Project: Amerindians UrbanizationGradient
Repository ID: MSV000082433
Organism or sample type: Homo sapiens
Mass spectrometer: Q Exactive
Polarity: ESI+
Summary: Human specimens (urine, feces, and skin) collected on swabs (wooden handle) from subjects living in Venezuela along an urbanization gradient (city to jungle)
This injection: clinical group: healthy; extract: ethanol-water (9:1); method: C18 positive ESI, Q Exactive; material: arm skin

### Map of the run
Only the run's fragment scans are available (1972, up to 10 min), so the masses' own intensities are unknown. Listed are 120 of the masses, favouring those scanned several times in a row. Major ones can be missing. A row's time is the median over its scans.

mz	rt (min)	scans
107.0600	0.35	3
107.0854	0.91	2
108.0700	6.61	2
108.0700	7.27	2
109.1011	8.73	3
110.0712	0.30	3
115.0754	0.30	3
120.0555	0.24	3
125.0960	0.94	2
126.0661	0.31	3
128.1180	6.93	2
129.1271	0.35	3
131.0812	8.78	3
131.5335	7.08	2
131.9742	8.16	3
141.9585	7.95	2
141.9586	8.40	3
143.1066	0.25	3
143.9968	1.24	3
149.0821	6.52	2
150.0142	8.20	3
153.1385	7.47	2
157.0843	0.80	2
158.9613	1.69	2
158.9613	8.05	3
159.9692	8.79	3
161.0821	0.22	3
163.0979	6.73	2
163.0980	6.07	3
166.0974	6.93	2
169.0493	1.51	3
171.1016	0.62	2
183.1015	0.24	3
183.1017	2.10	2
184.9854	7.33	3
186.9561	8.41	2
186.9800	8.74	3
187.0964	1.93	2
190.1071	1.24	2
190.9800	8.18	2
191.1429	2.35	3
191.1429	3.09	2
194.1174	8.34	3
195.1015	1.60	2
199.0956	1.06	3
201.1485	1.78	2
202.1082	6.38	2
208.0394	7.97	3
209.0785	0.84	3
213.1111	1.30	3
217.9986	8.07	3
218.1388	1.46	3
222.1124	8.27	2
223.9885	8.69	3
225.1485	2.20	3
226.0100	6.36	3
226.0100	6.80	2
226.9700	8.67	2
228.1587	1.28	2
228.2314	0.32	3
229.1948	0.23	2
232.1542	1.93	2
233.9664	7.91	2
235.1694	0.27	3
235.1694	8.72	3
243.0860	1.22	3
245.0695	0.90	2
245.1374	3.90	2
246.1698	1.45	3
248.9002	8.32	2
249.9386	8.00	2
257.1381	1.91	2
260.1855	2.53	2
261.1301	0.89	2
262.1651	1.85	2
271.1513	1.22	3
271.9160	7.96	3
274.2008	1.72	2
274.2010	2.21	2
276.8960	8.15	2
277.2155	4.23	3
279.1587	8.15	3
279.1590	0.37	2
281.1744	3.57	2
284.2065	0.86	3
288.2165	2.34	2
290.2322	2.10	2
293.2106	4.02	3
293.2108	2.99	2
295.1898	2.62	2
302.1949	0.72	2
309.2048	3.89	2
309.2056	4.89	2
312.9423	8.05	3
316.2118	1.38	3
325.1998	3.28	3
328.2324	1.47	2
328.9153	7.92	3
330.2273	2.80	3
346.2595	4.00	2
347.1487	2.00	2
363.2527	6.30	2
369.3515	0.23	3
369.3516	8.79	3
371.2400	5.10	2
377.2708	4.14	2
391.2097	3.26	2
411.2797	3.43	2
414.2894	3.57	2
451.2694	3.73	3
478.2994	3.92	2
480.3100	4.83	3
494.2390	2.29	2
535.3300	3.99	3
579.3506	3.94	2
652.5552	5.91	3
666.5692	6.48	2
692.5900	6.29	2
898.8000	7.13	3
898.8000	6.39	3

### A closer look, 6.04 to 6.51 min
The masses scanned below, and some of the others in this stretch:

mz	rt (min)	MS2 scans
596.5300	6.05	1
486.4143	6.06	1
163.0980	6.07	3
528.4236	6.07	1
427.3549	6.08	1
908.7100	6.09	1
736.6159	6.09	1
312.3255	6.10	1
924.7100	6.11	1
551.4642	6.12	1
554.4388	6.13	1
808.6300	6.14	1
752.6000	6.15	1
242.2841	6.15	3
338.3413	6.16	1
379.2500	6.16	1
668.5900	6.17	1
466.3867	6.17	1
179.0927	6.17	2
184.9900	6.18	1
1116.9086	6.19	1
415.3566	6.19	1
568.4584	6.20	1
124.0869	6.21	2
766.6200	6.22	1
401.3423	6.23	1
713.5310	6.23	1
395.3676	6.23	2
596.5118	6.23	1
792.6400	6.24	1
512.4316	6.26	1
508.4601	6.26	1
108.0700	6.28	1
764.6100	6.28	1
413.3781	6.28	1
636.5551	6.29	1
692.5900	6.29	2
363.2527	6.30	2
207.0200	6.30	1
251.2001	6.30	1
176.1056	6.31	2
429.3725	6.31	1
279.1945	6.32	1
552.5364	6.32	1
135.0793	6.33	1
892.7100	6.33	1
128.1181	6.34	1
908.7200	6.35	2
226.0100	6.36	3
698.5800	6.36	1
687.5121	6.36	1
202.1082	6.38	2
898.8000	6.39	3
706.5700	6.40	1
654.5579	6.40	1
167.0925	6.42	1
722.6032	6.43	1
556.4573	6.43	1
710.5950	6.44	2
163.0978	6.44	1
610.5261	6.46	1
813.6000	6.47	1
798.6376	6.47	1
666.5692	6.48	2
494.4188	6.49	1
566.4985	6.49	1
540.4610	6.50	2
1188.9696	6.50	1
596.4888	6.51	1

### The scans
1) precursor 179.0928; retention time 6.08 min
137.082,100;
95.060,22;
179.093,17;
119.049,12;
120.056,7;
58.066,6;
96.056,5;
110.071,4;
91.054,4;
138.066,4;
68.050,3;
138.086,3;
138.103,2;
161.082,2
Ion formula C8H11N4O+; adduct and structure open. (p = 0.99).
Fragment ions: 58.066 C3H8N+ (C5H3N3O lost) | 95.060 C5H7N2+ (C3H4N2O lost) | 96.056 C4H6N3+ (C4H5NO lost) | 110.071 C5H8N3+ (C3H3NO lost) | 120.056 C6H6N3+ (C2H5NO lost) | 137.082 C6H9N4+ (C2H2O lost) | 179.093 precursor

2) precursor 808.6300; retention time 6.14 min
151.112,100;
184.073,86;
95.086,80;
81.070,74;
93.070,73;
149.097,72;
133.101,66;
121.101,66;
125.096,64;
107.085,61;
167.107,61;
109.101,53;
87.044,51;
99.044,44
By mass alone: 149.097 C10H13O+, 109.101 C8H13+, 107.085 C8H11+, 95.086 C7H11+, 93.070 C7H9+, 87.044 C4H7O2+, 81.070 C6H9+.

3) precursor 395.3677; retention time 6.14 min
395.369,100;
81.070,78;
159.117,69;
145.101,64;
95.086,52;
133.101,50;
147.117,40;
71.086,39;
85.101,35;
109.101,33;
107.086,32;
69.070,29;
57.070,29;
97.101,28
C29H47+; most likely C29H50O2 as [M+H-2H2O]+. No structure assigned. (p = 0.86). Likely class: Steroids and steroid derivatives.
Fragment ions: 57.070 C4H9+ | 69.070 C5H9+ | 71.086 C5H11+ | 81.070 C6H9+ | 85.101 C6H13+ | 95.086 C7H11+ | 97.101 C7H13+ | 107.086 C8H11+ | 109.101 C8H13+ | 145.101 C11H13+ | 147.117 C11H15+ | 159.117 C12H15+ | 395.369 precursor

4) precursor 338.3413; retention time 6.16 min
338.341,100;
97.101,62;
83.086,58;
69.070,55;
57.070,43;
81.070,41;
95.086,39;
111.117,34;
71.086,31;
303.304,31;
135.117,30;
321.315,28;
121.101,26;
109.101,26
Ion formula C22H44NO+; adduct and structure open. (p = 1.00).
Fragment ions: 57.070 C4H9+ | 69.070 C5H9+ | 71.086 C5H11+ | 81.070 C6H9+ | 83.086 C6H11+ | 95.086 C7H11+ | 97.101 C7H13+ | 109.101 C8H13+ | 111.117 C8H15+ | 135.117 C10H15+ | 303.304 C22H39+ (H2O + NH3 lost) | 321.315 C22H41O+ (NH3 lost) | 338.341 precursor

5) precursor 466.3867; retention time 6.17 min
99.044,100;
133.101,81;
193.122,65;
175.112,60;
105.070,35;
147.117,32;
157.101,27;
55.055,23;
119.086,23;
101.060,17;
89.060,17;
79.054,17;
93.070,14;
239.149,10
C28H52NO4+; most likely C28H48O4 as [M+NH4]+. No structure assigned. (p = 0.96).
Fragment ions: 55.055 C4H7+ | 79.054 C6H7+ | 93.070 C7H9+ | 99.044 C5H7O2+ | 101.060 C5H9O2+ | 105.070 C8H9+ | 119.086 C9H11+ | 147.117 C11H15+ | 157.101 C12H13+ | 175.112 C12H15O+ | 193.122 C12H17O2+

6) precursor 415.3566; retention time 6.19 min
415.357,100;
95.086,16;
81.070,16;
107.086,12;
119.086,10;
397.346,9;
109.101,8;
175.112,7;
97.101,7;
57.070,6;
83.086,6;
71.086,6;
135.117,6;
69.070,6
C28H47O2+; most likely C28H46O2 as [M+H]+. No structure assigned. (p = 0.85). Likely class: Steroids and steroid derivatives.
Fragment ions: 57.070 C4H9+ | 69.070 C5H9+ | 71.086 C5H11+ | 81.070 C6H9+ | 83.086 C6H11+ | 95.086 C7H11+ | 97.101 C7H13+ | 107.086 C8H11+ | 109.101 C8H13+ | 119.086 C9H11+ | 135.117 C10H15+ | 175.112 C12H15O+ | 397.346 C28H45O+ (H2O lost) | 415.357 precursor
Structure candidates for C28H46O2 [M+H]+, most likely first: 7-Ketocampesterol, CC(C)C(C)CCC(C)C1CCC2C3C(=O)C=C4CC(O)CCC4(C)C3CCC12C, p=0.12 | CC(C)C(C)CCC(C)C1CCC2C3C(C=O)=C4CC(O)CCC4(C)C3CCC12C, p=0.10 | 5a-Campestan-3,6-dion, CC(C)C(C)CCC(C)C1CCC2C3CC(=O)C4CC(=O)CCC4(C)C3CCC12C, p=0.04 | CCC(CCCC1CCC2C3C(=O)C=C4CC(O)CCC4(C)C3CCC12C)C(C)C, p=0.04 | CC(CCCC(C)(C)C)C1CCC2C3C(=O)C=C4CC(O)CCC4(C)C3CCC12C, p=0.03 | something else, p=0.67

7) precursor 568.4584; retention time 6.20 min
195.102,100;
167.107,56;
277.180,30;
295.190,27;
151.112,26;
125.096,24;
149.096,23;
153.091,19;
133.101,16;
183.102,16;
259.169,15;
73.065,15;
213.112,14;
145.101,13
C33H62NO6+; most likely C33H58O6 as [M+NH4]+. No structure assigned. (p = 0.98).
Fragment ions: 73.065 C4H9O+ | 145.101 C11H13+ | 149.096 C10H13O+ | 151.112 C10H15O+ | 153.091 C9H13O2+ | 167.107 C10H15O2+ | 183.102 C10H15O3+ | 195.102 C11H15O3+ | 213.112 C11H17O4+ | 259.169 C17H23O2+ | 277.180 C17H25O3+ | 295.190 C17H27O4+

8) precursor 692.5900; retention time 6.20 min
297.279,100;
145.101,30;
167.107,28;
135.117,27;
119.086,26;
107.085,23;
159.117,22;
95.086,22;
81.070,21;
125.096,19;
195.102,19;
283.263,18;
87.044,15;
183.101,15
By mass alone: 159.117 C12H15+, 145.101 C11H13+, 135.117 C10H15+, 119.086 C9H11+, 107.085 C8H11+, 95.086 C7H11+, 87.044 C4H7O2+, 81.070 C6H9+.

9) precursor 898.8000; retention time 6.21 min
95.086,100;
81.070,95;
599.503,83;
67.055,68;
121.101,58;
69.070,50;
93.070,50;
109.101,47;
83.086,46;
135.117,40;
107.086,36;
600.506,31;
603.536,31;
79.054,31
By mass alone: 135.117 C10H15+, 109.101 C8H13+, 107.086 C8H11+, 95.086 C7H11+, 93.070 C7H9+, 83.086 C6H11+, 81.070 C6H9+, 79.054 C6H7+, 69.070 C5H9+, 67.055 C5H7+.

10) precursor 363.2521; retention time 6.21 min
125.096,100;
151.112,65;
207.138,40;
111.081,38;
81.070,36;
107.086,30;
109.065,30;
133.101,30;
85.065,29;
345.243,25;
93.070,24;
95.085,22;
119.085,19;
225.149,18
Ion formula C22H35O4+; adduct and structure open. (p = 1.00).
Fragment ions: 81.070 C6H9+ | 85.065 C5H9O+ | 93.070 C7H9+ | 95.085 C7H11+ | 107.086 C8H11+ | 109.065 C7H9O+ | 111.081 C7H11O+ | 119.085 C9H11+ | 151.112 C10H15O+ | 207.138 C13H19O2+ (C9H16O2 lost) | 225.149 C13H21O3+ (C9H14O lost) | 345.243 C22H33O3+ (H2O lost)

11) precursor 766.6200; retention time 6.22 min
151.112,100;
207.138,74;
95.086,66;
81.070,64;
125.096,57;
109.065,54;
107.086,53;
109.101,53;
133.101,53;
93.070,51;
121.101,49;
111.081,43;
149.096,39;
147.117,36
By mass alone: 147.117 C11H15+, 109.101 C8H13+, 107.086 C8H11+, 95.086 C7H11+, 93.070 C7H9+, 81.070 C6H9+.

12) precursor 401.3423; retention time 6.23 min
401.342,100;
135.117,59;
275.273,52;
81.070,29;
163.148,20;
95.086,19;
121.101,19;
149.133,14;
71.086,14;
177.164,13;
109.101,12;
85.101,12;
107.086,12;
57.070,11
Ion formula C27H45O2+; adduct and structure open. (p = 1.00).
Fragment ions: 57.070 C4H9+ | 71.086 C5H11+ | 81.070 C6H9+ | 85.101 C6H13+ | 95.086 C7H11+ | 107.086 C8H11+ | 109.101 C8H13+ | 135.117 C10H15+ | 149.133 C11H17+ | 163.148 C12H19+ | 177.164 C13H21+ | 275.273 C20H35+ (C7H10O2 lost) | 401.342 precursor

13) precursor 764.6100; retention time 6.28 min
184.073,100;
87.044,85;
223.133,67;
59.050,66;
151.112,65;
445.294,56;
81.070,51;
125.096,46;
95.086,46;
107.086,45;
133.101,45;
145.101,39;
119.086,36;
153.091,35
By mass alone: 145.101 C11H13+, 119.086 C9H11+, 107.086 C8H11+, 95.086 C7H11+, 87.044 C4H7O2+, 81.070 C6H9+, 59.050 C3H7O+.

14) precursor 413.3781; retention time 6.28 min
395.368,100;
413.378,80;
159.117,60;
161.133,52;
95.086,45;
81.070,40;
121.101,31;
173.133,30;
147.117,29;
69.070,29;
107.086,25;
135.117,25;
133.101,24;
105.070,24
Comes out with scan 3, and together they fit one molecule, C29H50O2, as [M+H-2H2O]+ there and [M+H-H2O]+ here. So this ion is probably C29H49O+.
Fragment ions: 69.070 C5H9+ | 81.070 C6H9+ | 95.086 C7H11+ | 105.070 C8H9+ | 107.086 C8H11+ | 135.117 C10H15+ | 147.117 C11H15+ | 159.117 C12H15+ | 161.133 C12H17+ | 173.133 C13H17+ | 395.368 C29H47+ (H2O lost) | 413.378 precursor

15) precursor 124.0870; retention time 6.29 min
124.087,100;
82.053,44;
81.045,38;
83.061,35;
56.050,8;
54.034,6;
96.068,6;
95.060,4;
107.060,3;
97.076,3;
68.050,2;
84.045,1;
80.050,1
Ion formula C6H10N3+; adduct and structure open. (p = 1.00).
Fragment ions: 54.034 C3H4N+ (C3H6N2 lost) | 56.050 C3H6N+ (C3H4N2 lost) | 68.050 C4H6N+ (C2H4N2 lost) | 81.045 C4H5N2+ (C2H5N lost) | 83.061 C4H7N2+ (C2H3N lost) | 95.060 C5H7N2+ (CH3N lost) | 97.076 C5H9N2+ (HCN lost) | 107.060 C6H7N2+ (NH3 lost) | 124.087 precursor

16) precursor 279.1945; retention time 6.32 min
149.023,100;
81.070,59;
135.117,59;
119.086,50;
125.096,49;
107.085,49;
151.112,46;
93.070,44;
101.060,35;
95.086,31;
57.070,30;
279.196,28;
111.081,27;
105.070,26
Ion formula C17H27O3+; adduct and structure open. (p = 0.99).
Fragment ions: 57.070 C4H9+ | 81.070 C6H9+ (C11H18O3 lost) | 93.070 C7H9+ (C10H18O3 lost) | 95.086 C7H11+ (C10H16O3 lost) | 101.060 C5H9O2+ (C12H18O lost) | 105.070 C8H9+ (C9H18O3 lost) | 107.085 C8H11+ (C9H16O3 lost) | 111.081 C7H11O+ (C10H16O2 lost) | 119.086 C9H11+ (C8H16O3 lost) | 135.117 C10H15+ (C7H12O3 lost) | 151.112 C10H15O+ (C7H12O2 lost) | 279.196 precursor

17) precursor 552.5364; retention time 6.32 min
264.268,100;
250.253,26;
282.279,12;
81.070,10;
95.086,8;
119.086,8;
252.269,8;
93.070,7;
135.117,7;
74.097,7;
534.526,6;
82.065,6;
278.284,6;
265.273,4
ceramide; Cer 18:1;O2/17:0; C35H69NO3; [M+H]+.
Fragment ions: 74.097 C4H12N+ | 81.070 C6H9+ | 82.065 C5H8N+ | 93.070 C7H9+ | 95.086 C7H11+ | 119.086 C9H11+ | 135.117 C10H15+ | 250.253 C17H32N+ | 252.269 C17H34N+ | 264.268 C18H34N+ | 278.284 C19H36N+ | 282.279 C18H36NO+ | 534.526 C35H68NO2+ (H2O lost)

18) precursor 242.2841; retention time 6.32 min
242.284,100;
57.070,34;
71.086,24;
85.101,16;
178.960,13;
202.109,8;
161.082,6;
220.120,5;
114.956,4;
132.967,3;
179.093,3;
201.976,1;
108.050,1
Ion formula C16H36N+; adduct and structure open. (p = 1.00). Likely class: Organonitrogen compounds.
Fragment ions: 57.070 C4H9+ (C12H27N lost) | 71.086 C5H11+ (C11H25N lost) | 85.101 C6H13+ (C10H23N lost) | 242.284 precursor

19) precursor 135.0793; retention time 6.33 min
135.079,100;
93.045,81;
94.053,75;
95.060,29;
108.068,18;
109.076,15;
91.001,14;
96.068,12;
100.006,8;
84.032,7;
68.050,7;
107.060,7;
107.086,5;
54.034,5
Best ion formula, uncertain: C9H11O+. May be an in-source fragment. Much of the strong signal is not assigned to this ion.

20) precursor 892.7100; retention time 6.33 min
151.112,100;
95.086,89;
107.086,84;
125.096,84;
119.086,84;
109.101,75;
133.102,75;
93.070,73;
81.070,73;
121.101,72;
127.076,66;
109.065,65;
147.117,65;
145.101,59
By mass alone: 147.117 C11H15+, 145.101 C11H13+, 119.086 C9H11+, 109.101 C8H13+, 107.086 C8H11+, 95.086 C7H11+, 93.070 C7H9+, 81.070 C6H9+.

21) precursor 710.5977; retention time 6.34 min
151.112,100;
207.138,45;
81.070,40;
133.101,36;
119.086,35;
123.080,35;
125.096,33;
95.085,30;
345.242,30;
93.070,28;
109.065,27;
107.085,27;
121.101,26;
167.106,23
By mass alone: 119.086 C9H11+, 107.085 C8H11+, 95.085 C7H11+, 93.070 C7H9+, 81.070 C6H9+.

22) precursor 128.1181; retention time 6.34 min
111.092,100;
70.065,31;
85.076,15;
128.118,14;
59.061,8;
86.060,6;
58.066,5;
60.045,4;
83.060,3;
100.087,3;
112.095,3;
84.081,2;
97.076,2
Ion formula C6H14N3+; adduct and structure open. (p = 1.00).
Fragment ions: 58.066 C3H8N+ (C3H6N2 lost) | 59.061 C2H7N2+ (C4H7N lost) | 70.065 C4H8N+ (C2H6N2 lost) | 85.076 C4H9N2+ (C2H5N lost) | 111.092 C6H11N2+ (NH3 lost) | 128.118 precursor
Structure candidates for C6H13N3 [M+H]+, most likely first: 2-(2-methyl-4,5-dihydroimidazol-1-yl)ethanamine, CC1=NCCN1CCN, p=0.10 | something else, p=0.90

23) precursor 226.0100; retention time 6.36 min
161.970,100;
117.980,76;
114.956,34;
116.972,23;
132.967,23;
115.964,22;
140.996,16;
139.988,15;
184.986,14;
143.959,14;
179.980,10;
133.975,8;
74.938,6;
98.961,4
Likely inorganic or metal-containing ion. (p = 0.80)

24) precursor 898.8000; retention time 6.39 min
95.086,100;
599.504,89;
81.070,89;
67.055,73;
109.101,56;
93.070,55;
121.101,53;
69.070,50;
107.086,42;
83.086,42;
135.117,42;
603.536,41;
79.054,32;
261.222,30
By mass alone: 135.117 C10H15+, 109.101 C8H13+, 107.086 C8H11+, 95.086 C7H11+, 93.070 C7H9+, 83.086 C6H11+, 81.070 C6H9+, 79.054 C6H7+, 69.070 C5H9+, 67.055 C5H7+.

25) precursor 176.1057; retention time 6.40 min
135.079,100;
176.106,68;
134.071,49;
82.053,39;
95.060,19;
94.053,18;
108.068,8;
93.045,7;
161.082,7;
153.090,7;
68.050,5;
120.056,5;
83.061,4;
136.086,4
By mass alone: 68.050 C4H6N+.

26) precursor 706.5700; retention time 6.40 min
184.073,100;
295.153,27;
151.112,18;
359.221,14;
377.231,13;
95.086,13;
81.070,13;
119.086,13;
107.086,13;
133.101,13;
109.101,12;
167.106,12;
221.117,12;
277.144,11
[M+H]+ of PC O-31:0, C39H80NO7P (rule-based lipid annotation).
Fragment ions: 81.070 C6H9+ | 95.086 C7H11+ | 107.086 C8H11+ | 109.101 C8H13+ | 119.086 C9H11+ | 151.112 C10H15O+ | 167.106 C10H15O2+ | 184.073 C5H15NO4P+ | 221.117 C13H17O3+ | 277.144 C16H21O4+

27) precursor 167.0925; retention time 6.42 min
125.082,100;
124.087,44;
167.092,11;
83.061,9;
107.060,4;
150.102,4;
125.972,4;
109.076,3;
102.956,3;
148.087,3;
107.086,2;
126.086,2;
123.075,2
C7H11N4O+; most likely C7H10N4O as [M+H]+. No structure assigned. (p = 0.93).
Fragment ions: 83.061 C4H7N2+ (C3H4N2O lost) | 124.087 C6H10N3+ (HNCO lost) | 125.082 C5H9N4+ (C2H2O lost) | 167.092 precursor
Structure candidates for C7H10N4O [M+H]+, most likely first: CC(=O)Nc1nc(C)nc(C)n1 (in silico), p=0.06 | CC(=O)Nc1nnc(C)c(C)n1 (in silico), p=0.05 | N-[6-(methylamino)pyrimidin-4-yl]acetamide, CNc1cc(NC(C)=O)ncn1, p=0.04 | something else, p=0.85

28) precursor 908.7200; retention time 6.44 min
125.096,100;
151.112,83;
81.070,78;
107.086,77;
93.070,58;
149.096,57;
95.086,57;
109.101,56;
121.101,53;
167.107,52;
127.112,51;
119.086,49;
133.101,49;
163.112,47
By mass alone: 119.086 C9H11+, 109.101 C8H13+, 107.086 C8H11+, 95.086 C7H11+, 93.070 C7H9+, 81.070 C6H9+.

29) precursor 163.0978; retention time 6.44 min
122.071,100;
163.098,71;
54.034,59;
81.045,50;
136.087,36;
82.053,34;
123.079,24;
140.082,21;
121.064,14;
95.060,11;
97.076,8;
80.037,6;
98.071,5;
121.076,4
Ion formula C8H11N4+; adduct and structure open. (p = 1.00).
Fragment ions: 54.034 C3H4N+ (C5H7N3 lost) | 81.045 C4H5N2+ (C4H6N2 lost) | 95.060 C5H7N2+ (C3H4N2 lost) | 97.076 C5H9N2+ (C3H2N2 lost) | 98.071 C4H8N3+ (C4H3N lost) | 121.064 C6H7N3+• | 122.071 C6H8N3+ (C2H3N lost) | 136.087 C7H10N3+ (HCN lost) | 163.098 precursor

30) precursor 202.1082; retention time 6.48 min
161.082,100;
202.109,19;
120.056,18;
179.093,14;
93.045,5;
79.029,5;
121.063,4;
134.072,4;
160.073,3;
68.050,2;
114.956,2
Ion formula C10H12N5+; adduct and structure open. (p = 1.00).
Fragment ions: 79.029 C4H3N2+ (C6H9N3 lost) | 93.045 C5H5N2+ (C5H7N3 lost) | 120.056 C6H6N3+ (C4H6N2 lost) | 161.082 C8H9N4+ (C2H3N lost) | 202.109 precursor

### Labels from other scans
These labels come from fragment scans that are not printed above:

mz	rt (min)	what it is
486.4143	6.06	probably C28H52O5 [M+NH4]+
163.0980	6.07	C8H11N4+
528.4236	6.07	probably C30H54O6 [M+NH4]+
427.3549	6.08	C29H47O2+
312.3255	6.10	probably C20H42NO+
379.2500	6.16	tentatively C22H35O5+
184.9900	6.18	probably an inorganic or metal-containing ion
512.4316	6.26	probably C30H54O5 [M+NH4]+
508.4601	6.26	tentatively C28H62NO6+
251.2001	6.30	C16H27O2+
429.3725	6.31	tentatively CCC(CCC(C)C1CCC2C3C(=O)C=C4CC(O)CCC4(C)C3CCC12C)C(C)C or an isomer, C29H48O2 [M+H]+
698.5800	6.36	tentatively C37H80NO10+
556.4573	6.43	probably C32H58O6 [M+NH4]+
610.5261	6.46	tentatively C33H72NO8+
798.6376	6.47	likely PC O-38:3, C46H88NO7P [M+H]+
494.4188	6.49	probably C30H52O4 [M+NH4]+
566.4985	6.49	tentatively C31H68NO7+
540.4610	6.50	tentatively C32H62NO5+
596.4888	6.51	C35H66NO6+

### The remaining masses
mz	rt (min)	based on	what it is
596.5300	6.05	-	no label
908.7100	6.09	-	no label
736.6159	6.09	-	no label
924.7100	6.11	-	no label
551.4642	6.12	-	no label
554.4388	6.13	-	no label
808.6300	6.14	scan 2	no label
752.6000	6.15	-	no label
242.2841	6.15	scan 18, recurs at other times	C16H36N+ (perhaps background, or a peak's tail)
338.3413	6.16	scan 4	C22H44NO+
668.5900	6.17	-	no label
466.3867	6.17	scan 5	probably C28H48O4 [M+NH4]+
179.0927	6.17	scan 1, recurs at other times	C8H11N4O+ (perhaps background, or a peak's tail)
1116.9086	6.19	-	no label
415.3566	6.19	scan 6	probably C28H46O2 [M+H]+
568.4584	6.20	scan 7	probably C33H58O6 [M+NH4]+
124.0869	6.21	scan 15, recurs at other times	C6H10N3+ (perhaps background, or a peak's tail)
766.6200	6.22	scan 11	no label
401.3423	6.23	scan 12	C27H45O2+
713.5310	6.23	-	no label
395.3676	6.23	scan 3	probably C29H50O2 [M+H-2H2O]+
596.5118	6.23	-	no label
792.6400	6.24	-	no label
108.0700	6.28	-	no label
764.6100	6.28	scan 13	no label
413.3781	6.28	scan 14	C29H49O+
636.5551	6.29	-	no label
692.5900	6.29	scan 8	no label
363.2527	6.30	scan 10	C22H35O4+
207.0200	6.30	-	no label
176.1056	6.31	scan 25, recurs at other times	no label (perhaps background, or a peak's tail)
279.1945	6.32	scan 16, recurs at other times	C17H27O3+ (perhaps background, or a peak's tail)
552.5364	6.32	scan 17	Cer 18:1;O2/17:0, C35H69NO3 [M+H]+
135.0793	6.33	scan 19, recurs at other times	tentatively C9H11O+ (the spectrum may be mixed) (perhaps background, or a peak's tail)
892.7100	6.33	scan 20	no label
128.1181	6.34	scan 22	C6H14N3+
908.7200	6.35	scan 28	no label
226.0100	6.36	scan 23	probably an inorganic or metal-containing ion
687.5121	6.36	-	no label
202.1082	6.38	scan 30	C10H12N5+
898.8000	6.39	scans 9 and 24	no label
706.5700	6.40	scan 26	PC O-31:0, C39H80NO7P [M+H]+
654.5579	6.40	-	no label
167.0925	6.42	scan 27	probably C7H10N4O [M+H]+
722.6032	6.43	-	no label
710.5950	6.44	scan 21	no label
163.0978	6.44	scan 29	C8H11N4+
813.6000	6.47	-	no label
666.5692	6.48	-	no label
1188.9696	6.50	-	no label